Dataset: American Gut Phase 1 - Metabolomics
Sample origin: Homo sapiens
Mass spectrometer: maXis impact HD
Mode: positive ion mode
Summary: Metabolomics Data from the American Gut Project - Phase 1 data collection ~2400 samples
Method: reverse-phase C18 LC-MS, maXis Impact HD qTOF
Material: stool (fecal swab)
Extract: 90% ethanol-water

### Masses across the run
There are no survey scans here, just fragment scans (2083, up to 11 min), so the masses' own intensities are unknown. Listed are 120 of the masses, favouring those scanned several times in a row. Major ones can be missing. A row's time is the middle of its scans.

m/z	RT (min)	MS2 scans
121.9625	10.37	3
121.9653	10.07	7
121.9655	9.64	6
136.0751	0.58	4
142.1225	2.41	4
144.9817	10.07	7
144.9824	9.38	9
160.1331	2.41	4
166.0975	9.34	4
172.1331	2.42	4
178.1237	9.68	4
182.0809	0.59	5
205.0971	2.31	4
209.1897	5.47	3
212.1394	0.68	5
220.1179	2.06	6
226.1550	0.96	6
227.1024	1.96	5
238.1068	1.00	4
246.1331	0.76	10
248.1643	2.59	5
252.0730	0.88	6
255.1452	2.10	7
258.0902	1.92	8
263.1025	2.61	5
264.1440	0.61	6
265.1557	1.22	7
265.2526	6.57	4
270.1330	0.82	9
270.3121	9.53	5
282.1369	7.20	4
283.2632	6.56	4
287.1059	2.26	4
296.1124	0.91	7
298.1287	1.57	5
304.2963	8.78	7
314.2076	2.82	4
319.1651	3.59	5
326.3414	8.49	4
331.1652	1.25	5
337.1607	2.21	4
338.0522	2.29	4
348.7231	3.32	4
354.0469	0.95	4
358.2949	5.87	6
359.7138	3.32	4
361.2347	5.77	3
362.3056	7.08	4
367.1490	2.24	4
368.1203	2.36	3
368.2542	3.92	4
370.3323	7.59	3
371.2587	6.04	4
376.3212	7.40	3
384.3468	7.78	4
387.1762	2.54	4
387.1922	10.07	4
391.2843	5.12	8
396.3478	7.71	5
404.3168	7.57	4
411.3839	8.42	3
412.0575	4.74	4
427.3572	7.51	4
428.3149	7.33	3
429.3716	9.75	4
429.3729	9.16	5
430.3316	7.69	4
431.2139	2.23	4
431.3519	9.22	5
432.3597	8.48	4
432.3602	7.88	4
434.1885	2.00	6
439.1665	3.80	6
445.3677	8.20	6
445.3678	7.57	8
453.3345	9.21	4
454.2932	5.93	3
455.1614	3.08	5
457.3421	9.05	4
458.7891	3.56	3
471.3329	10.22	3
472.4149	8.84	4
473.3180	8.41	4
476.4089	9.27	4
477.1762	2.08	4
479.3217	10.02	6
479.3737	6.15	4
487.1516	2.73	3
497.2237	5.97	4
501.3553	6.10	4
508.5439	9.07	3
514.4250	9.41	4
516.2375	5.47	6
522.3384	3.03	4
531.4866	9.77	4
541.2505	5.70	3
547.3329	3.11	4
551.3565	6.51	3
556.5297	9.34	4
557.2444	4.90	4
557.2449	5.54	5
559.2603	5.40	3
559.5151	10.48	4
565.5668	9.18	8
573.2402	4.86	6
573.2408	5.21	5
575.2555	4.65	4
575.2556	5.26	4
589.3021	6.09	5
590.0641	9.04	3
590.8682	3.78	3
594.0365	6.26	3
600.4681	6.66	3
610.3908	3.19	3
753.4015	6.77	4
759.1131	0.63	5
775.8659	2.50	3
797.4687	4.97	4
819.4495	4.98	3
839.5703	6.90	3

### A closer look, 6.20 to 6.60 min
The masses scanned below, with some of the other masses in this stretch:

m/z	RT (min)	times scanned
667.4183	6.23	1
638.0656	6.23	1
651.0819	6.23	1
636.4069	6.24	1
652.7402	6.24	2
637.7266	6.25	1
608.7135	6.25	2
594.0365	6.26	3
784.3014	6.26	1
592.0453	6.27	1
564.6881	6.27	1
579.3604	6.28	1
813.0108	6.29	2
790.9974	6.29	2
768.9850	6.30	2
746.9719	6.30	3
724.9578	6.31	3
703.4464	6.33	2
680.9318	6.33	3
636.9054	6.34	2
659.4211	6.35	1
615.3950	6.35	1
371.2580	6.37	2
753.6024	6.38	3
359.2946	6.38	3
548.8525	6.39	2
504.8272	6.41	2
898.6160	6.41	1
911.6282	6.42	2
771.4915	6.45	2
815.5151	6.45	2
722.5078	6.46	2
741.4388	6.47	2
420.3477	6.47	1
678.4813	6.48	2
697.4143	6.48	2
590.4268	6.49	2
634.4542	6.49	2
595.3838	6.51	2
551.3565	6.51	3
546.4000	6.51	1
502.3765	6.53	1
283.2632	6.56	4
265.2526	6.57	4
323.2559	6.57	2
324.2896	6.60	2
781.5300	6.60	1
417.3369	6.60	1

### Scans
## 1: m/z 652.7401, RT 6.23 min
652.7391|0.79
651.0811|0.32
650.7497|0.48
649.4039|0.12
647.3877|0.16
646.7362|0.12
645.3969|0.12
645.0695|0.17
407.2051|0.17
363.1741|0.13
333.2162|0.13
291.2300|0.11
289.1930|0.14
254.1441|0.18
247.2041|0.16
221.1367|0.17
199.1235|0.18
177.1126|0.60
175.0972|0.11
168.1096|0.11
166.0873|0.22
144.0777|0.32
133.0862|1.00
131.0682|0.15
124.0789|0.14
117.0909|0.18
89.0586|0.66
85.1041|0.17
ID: Fragments with one fitting formula: 117.0909 C6H13O2+.

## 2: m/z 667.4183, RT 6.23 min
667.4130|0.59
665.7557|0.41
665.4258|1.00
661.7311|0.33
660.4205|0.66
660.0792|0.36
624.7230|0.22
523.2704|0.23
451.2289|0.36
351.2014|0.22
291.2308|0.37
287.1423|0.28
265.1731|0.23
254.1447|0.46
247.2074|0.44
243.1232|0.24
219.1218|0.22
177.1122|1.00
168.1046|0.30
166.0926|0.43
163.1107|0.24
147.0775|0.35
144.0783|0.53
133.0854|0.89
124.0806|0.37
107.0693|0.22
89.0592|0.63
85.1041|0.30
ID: Tentative composition C38H60NaO8+.

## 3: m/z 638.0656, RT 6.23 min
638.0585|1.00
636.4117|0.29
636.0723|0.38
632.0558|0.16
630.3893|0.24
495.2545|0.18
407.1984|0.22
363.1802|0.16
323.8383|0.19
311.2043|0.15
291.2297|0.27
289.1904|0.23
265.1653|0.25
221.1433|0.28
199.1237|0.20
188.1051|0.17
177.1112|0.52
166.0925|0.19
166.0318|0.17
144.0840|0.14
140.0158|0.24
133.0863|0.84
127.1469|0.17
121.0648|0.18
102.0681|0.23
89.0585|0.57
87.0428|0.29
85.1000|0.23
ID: Fragments with one fitting formula: 121.0648 C8H9O+.

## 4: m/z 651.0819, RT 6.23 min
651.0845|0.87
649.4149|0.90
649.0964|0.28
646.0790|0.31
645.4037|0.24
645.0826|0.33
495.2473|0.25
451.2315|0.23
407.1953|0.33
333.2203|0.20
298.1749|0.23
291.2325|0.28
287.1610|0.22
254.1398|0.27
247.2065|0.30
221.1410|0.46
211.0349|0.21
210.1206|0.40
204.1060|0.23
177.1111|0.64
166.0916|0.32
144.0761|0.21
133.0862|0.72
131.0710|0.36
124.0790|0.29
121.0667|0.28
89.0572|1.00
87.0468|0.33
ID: Fragments with one fitting formula: 144.0761 C5H10N3O2+.

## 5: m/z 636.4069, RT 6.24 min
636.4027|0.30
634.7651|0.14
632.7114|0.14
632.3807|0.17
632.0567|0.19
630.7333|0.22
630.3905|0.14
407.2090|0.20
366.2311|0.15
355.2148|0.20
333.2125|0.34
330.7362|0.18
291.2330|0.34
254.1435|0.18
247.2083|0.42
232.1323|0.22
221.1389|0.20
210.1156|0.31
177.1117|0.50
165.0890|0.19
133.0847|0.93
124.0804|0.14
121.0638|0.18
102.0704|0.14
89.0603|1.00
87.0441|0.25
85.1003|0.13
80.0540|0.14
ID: Tentative composition C33H59NNaO9+. Another ion of the same compound would help confirm this.
Assigned peaks: 636.4027 C33H59NNaO9+ (precursor) | 232.1323 C14H18NO2+ | 165.0890 C8H14NaO2+ | 121.0638 C8H9O+ | 87.0441 C4H7O2+ | 85.1003 C6H13+

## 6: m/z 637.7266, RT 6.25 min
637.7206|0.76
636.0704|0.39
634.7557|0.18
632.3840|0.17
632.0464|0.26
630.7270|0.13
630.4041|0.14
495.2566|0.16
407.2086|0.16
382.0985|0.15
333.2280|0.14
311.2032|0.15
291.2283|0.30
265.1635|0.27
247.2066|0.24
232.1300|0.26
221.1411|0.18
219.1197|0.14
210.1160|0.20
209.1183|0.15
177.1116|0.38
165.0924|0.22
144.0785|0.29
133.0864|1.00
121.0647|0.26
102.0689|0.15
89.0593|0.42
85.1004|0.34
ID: Fragments with one fitting formula: 121.0647 C8H9O+, 89.0593 C4H9O2+, 85.1004 C6H13+. Commonly read as 89.0593 (polyethylene glycol unit), though other structures fit.

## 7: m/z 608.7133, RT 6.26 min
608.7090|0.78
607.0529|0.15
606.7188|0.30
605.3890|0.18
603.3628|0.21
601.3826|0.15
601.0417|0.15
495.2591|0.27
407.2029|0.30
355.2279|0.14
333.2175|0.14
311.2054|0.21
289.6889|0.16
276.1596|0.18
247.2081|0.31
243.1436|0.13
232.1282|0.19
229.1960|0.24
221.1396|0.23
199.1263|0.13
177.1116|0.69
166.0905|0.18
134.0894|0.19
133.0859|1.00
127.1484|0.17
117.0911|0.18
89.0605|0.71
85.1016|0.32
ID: Fragments with one fitting formula: 127.1484 C9H19+, 117.0911 C6H13O2+, 85.1016 C6H13+.

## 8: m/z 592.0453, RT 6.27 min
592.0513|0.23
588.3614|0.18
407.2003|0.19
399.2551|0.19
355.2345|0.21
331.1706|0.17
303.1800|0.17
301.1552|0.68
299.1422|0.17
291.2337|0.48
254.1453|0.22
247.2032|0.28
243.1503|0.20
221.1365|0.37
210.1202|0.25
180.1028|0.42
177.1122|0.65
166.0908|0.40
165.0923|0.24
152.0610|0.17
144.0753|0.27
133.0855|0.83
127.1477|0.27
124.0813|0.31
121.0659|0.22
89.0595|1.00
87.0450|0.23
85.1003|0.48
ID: Fragments with one fitting formula: 127.1477 C9H19+, 89.0595 C4H9O2+, 85.1003 C6H13+. Commonly read as 89.0595 (polyethylene glycol unit), though other structures fit.

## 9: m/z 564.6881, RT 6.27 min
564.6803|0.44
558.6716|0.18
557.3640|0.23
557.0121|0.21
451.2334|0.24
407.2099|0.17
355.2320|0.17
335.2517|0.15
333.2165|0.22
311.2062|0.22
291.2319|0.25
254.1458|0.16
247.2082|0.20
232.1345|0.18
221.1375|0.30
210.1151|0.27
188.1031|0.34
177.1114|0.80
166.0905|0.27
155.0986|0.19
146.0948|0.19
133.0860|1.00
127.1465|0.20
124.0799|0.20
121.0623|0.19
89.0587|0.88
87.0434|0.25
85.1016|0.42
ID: Fragments with one fitting formula: 87.0434 C4H7O2+, 85.1016 C6H13+.

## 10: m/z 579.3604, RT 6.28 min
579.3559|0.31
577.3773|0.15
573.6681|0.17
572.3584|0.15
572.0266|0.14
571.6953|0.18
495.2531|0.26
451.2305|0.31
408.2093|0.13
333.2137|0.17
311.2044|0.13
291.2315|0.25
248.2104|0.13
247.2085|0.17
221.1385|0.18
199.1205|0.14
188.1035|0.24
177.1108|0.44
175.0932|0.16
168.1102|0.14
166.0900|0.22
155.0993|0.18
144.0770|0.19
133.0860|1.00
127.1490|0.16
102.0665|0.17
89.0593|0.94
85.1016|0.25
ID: Fragments with one fitting formula: 89.0593 C4H9O2+, 85.1016 C6H13+. Commonly read as 89.0593 (polyethylene glycol unit), though other structures fit.

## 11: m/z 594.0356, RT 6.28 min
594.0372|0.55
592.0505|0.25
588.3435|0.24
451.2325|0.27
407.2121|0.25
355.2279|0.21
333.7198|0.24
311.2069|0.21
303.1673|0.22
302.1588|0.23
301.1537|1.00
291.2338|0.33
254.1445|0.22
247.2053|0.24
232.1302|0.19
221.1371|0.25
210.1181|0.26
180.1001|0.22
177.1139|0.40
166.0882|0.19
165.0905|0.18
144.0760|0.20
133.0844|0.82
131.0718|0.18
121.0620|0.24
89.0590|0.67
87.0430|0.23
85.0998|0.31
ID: Fragments with one fitting formula: 144.0760 C5H10N3O2+, 89.0590 C4H9O2+. Commonly read as 89.0590 (polyethylene glycol unit), though other structures fit.

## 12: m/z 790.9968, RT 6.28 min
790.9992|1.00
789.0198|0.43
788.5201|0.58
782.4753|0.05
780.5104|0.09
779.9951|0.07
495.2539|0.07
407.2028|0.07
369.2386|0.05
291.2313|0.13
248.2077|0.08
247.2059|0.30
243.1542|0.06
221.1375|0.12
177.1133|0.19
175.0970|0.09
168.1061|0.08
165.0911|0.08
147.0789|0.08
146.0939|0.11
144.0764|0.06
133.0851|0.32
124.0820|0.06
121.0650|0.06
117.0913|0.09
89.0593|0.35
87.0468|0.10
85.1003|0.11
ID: Fragments with one fitting formula: 165.0911 C10H13O2+, 144.0764 C5H10N3O2+, 121.0650 C8H9O+, 117.0913 C6H13O2+, 89.0593 C4H9O2+, 85.1003 C6H13+. Commonly read as 89.0593 (polyethylene glycol unit), though other structures fit.

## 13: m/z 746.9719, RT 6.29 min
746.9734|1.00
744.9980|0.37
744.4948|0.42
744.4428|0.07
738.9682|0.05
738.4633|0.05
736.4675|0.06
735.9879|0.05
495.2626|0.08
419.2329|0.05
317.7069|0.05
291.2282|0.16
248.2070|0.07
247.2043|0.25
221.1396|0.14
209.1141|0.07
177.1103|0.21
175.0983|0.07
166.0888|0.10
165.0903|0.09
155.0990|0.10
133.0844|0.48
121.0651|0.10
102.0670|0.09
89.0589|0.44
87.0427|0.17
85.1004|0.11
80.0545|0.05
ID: Fragments with one fitting formula: 121.0651 C8H9O+, 89.0589 C4H9O2+, 85.1004 C6H13+. Commonly read as 89.0589 (polyethylene glycol unit), though other structures fit.

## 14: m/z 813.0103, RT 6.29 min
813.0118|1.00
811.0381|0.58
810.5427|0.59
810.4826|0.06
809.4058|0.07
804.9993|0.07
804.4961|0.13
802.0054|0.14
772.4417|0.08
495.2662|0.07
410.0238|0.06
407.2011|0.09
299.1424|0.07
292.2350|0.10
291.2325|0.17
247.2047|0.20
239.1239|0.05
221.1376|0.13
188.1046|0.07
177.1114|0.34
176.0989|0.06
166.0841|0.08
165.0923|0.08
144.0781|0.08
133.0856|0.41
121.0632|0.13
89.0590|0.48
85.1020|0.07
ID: Fragments with one fitting formula: 89.0590 C4H9O2+. Commonly read as 89.0590 (polyethylene glycol unit), though other structures fit.

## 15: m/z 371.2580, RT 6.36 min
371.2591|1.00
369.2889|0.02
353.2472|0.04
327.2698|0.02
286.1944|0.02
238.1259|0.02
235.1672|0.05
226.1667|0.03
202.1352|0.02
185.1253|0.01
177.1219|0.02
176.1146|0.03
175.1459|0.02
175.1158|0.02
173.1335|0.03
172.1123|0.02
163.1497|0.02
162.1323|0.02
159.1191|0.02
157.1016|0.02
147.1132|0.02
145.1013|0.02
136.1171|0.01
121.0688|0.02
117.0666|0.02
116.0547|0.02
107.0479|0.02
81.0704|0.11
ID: Ion formula C24H35O3+; adduct and structure open.

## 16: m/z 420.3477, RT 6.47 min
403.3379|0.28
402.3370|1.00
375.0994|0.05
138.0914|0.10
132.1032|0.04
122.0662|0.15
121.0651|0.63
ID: Mass differences fit H2O to 402.3370. Formula candidates: C26H46NO3+, score 0.91. If right, neutral C26H45NO3, [M+H]+. Assuming C26H46NO3+: assigned product ions: 402.3370 C26H44NO2+, 138.0914 C8H12NO+, 121.0651 C8H9O+.

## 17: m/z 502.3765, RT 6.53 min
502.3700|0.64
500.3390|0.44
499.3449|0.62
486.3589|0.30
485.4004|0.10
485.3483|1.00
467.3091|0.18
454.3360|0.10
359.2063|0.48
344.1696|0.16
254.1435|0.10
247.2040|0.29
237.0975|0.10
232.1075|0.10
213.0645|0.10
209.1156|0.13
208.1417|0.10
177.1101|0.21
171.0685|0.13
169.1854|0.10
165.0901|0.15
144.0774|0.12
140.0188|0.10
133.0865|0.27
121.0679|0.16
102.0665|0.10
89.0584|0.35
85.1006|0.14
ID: Mass differences fit NH3 to 485.3483. Fragments with one fitting formula: 85.1006 C6H13+.

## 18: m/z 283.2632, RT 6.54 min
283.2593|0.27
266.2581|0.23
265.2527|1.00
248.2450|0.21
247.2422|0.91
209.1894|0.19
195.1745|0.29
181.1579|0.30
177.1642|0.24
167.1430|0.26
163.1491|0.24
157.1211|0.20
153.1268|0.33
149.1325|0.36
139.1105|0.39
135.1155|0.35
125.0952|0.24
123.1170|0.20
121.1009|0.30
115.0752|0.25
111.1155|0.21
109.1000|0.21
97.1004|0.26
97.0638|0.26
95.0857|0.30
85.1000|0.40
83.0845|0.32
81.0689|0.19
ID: Ion formula C18H35O2+; adduct and structure open.
Assigned peaks: 283.2593 C18H35O2+ (precursor) | 265.2527 C18H33O+ loss of H2O | 247.2422 C18H31+ loss of 2 H2O | 209.1894 C14H25O+ loss of C4H10O | 195.1745 C13H23O+ loss of C5H12O | 181.1579 C12H21O+ loss of C6H14O | 167.1430 C11H19O+ loss of C7H16O | 157.1211 C9H17O2+ loss of C9H18 | 153.1268 C10H17O+ loss of C8H18O | 149.1325 C11H17+ | 139.1105 C9H15O+ loss of C9H20O | 135.1155 C10H15+ | 125.0952 C8H13O+ loss of C10H22O | 123.1170 C9H15+ loss of C9H20O2 | 121.1009 C9H13+ | 115.0752 C6H11O2+ loss of C12H24 | 109.1000 C8H13+ loss of C10H22O2 | 97.1004 C7H13+ loss of C11H22O2 | 97.0638 C6H9O+ loss of C12H26O | 95.0857 C7H11+ loss of C11H24O2 | 85.1000 C6H13+ loss of C12H22O2 | 83.0845 C6H11+ | 81.0689 C6H9+

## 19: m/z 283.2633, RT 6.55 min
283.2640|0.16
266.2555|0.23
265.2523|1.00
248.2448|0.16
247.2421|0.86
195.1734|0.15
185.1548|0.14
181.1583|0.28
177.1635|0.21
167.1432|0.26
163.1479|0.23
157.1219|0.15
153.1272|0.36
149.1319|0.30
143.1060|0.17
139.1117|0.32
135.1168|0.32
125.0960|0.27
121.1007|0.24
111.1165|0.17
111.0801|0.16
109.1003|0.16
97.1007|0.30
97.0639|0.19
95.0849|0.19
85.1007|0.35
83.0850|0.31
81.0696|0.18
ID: Ion formula C18H35O2+; adduct and structure open.
Assigned peaks: 283.2640 C18H35O2+ (precursor) | 265.2523 C18H33O+ loss of H2O | 247.2421 C18H31+ loss of 2 H2O | 195.1734 C13H23O+ loss of C5H12O | 181.1583 C12H21O+ loss of C6H14O | 167.1432 C11H19O+ loss of C7H16O | 157.1219 C9H17O2+ loss of C9H18 | 153.1272 C10H17O+ loss of C8H18O | 149.1319 C11H17+ | 143.1060 C8H15O2+ loss of C10H20 | 139.1117 C9H15O+ loss of C9H20O | 135.1168 C10H15+ | 125.0960 C8H13O+ loss of C10H22O | 121.1007 C9H13+ | 111.1165 C8H15+ loss of C10H20O2 | 111.0801 C7H11O+ loss of C11H24O | 109.1003 C8H13+ loss of C10H22O2 | 97.1007 C7H13+ loss of C11H22O2 | 97.0639 C6H9O+ loss of C12H26O | 95.0849 C7H11+ loss of C11H24O2 | 85.1007 C6H13+ loss of C12H22O2 | 83.0850 C6H11+ | 81.0696 C6H9+

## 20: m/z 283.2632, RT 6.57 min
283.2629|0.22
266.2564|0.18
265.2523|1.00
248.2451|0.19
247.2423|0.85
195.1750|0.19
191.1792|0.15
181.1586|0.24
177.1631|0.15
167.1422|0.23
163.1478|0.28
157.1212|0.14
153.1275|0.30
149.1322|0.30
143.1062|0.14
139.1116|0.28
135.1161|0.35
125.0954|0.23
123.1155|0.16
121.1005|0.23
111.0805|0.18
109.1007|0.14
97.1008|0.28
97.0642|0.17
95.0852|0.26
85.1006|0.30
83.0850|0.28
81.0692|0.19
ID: Ion formula C18H35O2+; adduct and structure open.
Assigned peaks: 283.2629 C18H35O2+ (precursor) | 265.2523 C18H33O+ loss of H2O | 247.2423 C18H31+ loss of 2 H2O | 181.1586 C12H21O+ loss of C6H14O | 167.1422 C11H19O+ loss of C7H16O | 157.1212 C9H17O2+ loss of C9H18 | 153.1275 C10H17O+ loss of C8H18O | 149.1322 C11H17+ | 143.1062 C8H15O2+ loss of C10H20 | 139.1116 C9H15O+ loss of C9H20O | 135.1161 C10H15+ | 125.0954 C8H13O+ loss of C10H22O | 121.1005 C9H13+ | 111.0805 C7H11O+ loss of C11H24O | 109.1007 C8H13+ loss of C10H22O2 | 97.1008 C7H13+ loss of C11H22O2 | 97.0642 C6H9O+ loss of C12H26O | 95.0852 C7H11+ loss of C11H24O2 | 85.1006 C6H13+ loss of C12H22O2 | 83.0850 C6H11+ | 81.0692 C6H9+

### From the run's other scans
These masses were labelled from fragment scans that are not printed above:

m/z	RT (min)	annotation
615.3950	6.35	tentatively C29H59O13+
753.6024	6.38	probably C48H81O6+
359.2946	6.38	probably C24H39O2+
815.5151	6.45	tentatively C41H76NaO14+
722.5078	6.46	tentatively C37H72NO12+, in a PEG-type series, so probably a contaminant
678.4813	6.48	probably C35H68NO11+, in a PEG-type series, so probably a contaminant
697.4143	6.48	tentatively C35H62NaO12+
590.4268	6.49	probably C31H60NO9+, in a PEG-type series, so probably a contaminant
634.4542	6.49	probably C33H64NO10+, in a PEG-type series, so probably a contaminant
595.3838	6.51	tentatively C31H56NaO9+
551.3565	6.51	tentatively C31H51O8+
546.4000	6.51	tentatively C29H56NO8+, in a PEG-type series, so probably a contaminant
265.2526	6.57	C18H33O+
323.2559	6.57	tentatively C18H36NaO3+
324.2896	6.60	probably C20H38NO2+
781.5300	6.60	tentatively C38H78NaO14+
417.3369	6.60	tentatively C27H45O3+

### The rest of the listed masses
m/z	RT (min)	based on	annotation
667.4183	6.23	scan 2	tentatively C38H60NaO8+
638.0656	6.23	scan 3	unknown
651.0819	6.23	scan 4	unknown
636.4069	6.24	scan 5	tentatively C33H59NNaO9+
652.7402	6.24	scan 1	unknown
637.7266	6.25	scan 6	unknown
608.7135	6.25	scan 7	unknown
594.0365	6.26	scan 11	unknown
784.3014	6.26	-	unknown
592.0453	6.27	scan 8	unknown
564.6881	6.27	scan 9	unknown
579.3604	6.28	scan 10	unknown
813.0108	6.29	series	probably a PEG-type polymer or detergent, in a series with steps of C2H4O
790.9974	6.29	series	probably a PEG-type polymer or detergent, in a series with steps of C2H4O
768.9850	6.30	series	probably a PEG-type polymer or detergent, in a series with steps of C2H4O
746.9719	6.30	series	probably a PEG-type polymer or detergent, in a series with steps of C2H4O
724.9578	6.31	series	probably a PEG-type polymer or detergent, in a series with steps of C2H4O
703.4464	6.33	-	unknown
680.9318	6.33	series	probably a PEG-type polymer or detergent, in a series with steps of C2H4O
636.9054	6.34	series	probably a PEG-type polymer or detergent, in a series with steps of C2H4O
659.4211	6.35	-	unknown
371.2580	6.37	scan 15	probably C24H35O3+
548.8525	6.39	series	probably a PEG-type polymer or detergent, in a series with steps of C2H4O
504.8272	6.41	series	probably a PEG-type polymer or detergent, in a series with steps of C2H4O
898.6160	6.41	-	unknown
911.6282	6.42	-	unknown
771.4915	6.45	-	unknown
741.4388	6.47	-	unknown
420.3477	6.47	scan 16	unknown
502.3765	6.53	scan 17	unknown
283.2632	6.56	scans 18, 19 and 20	C18H35O2+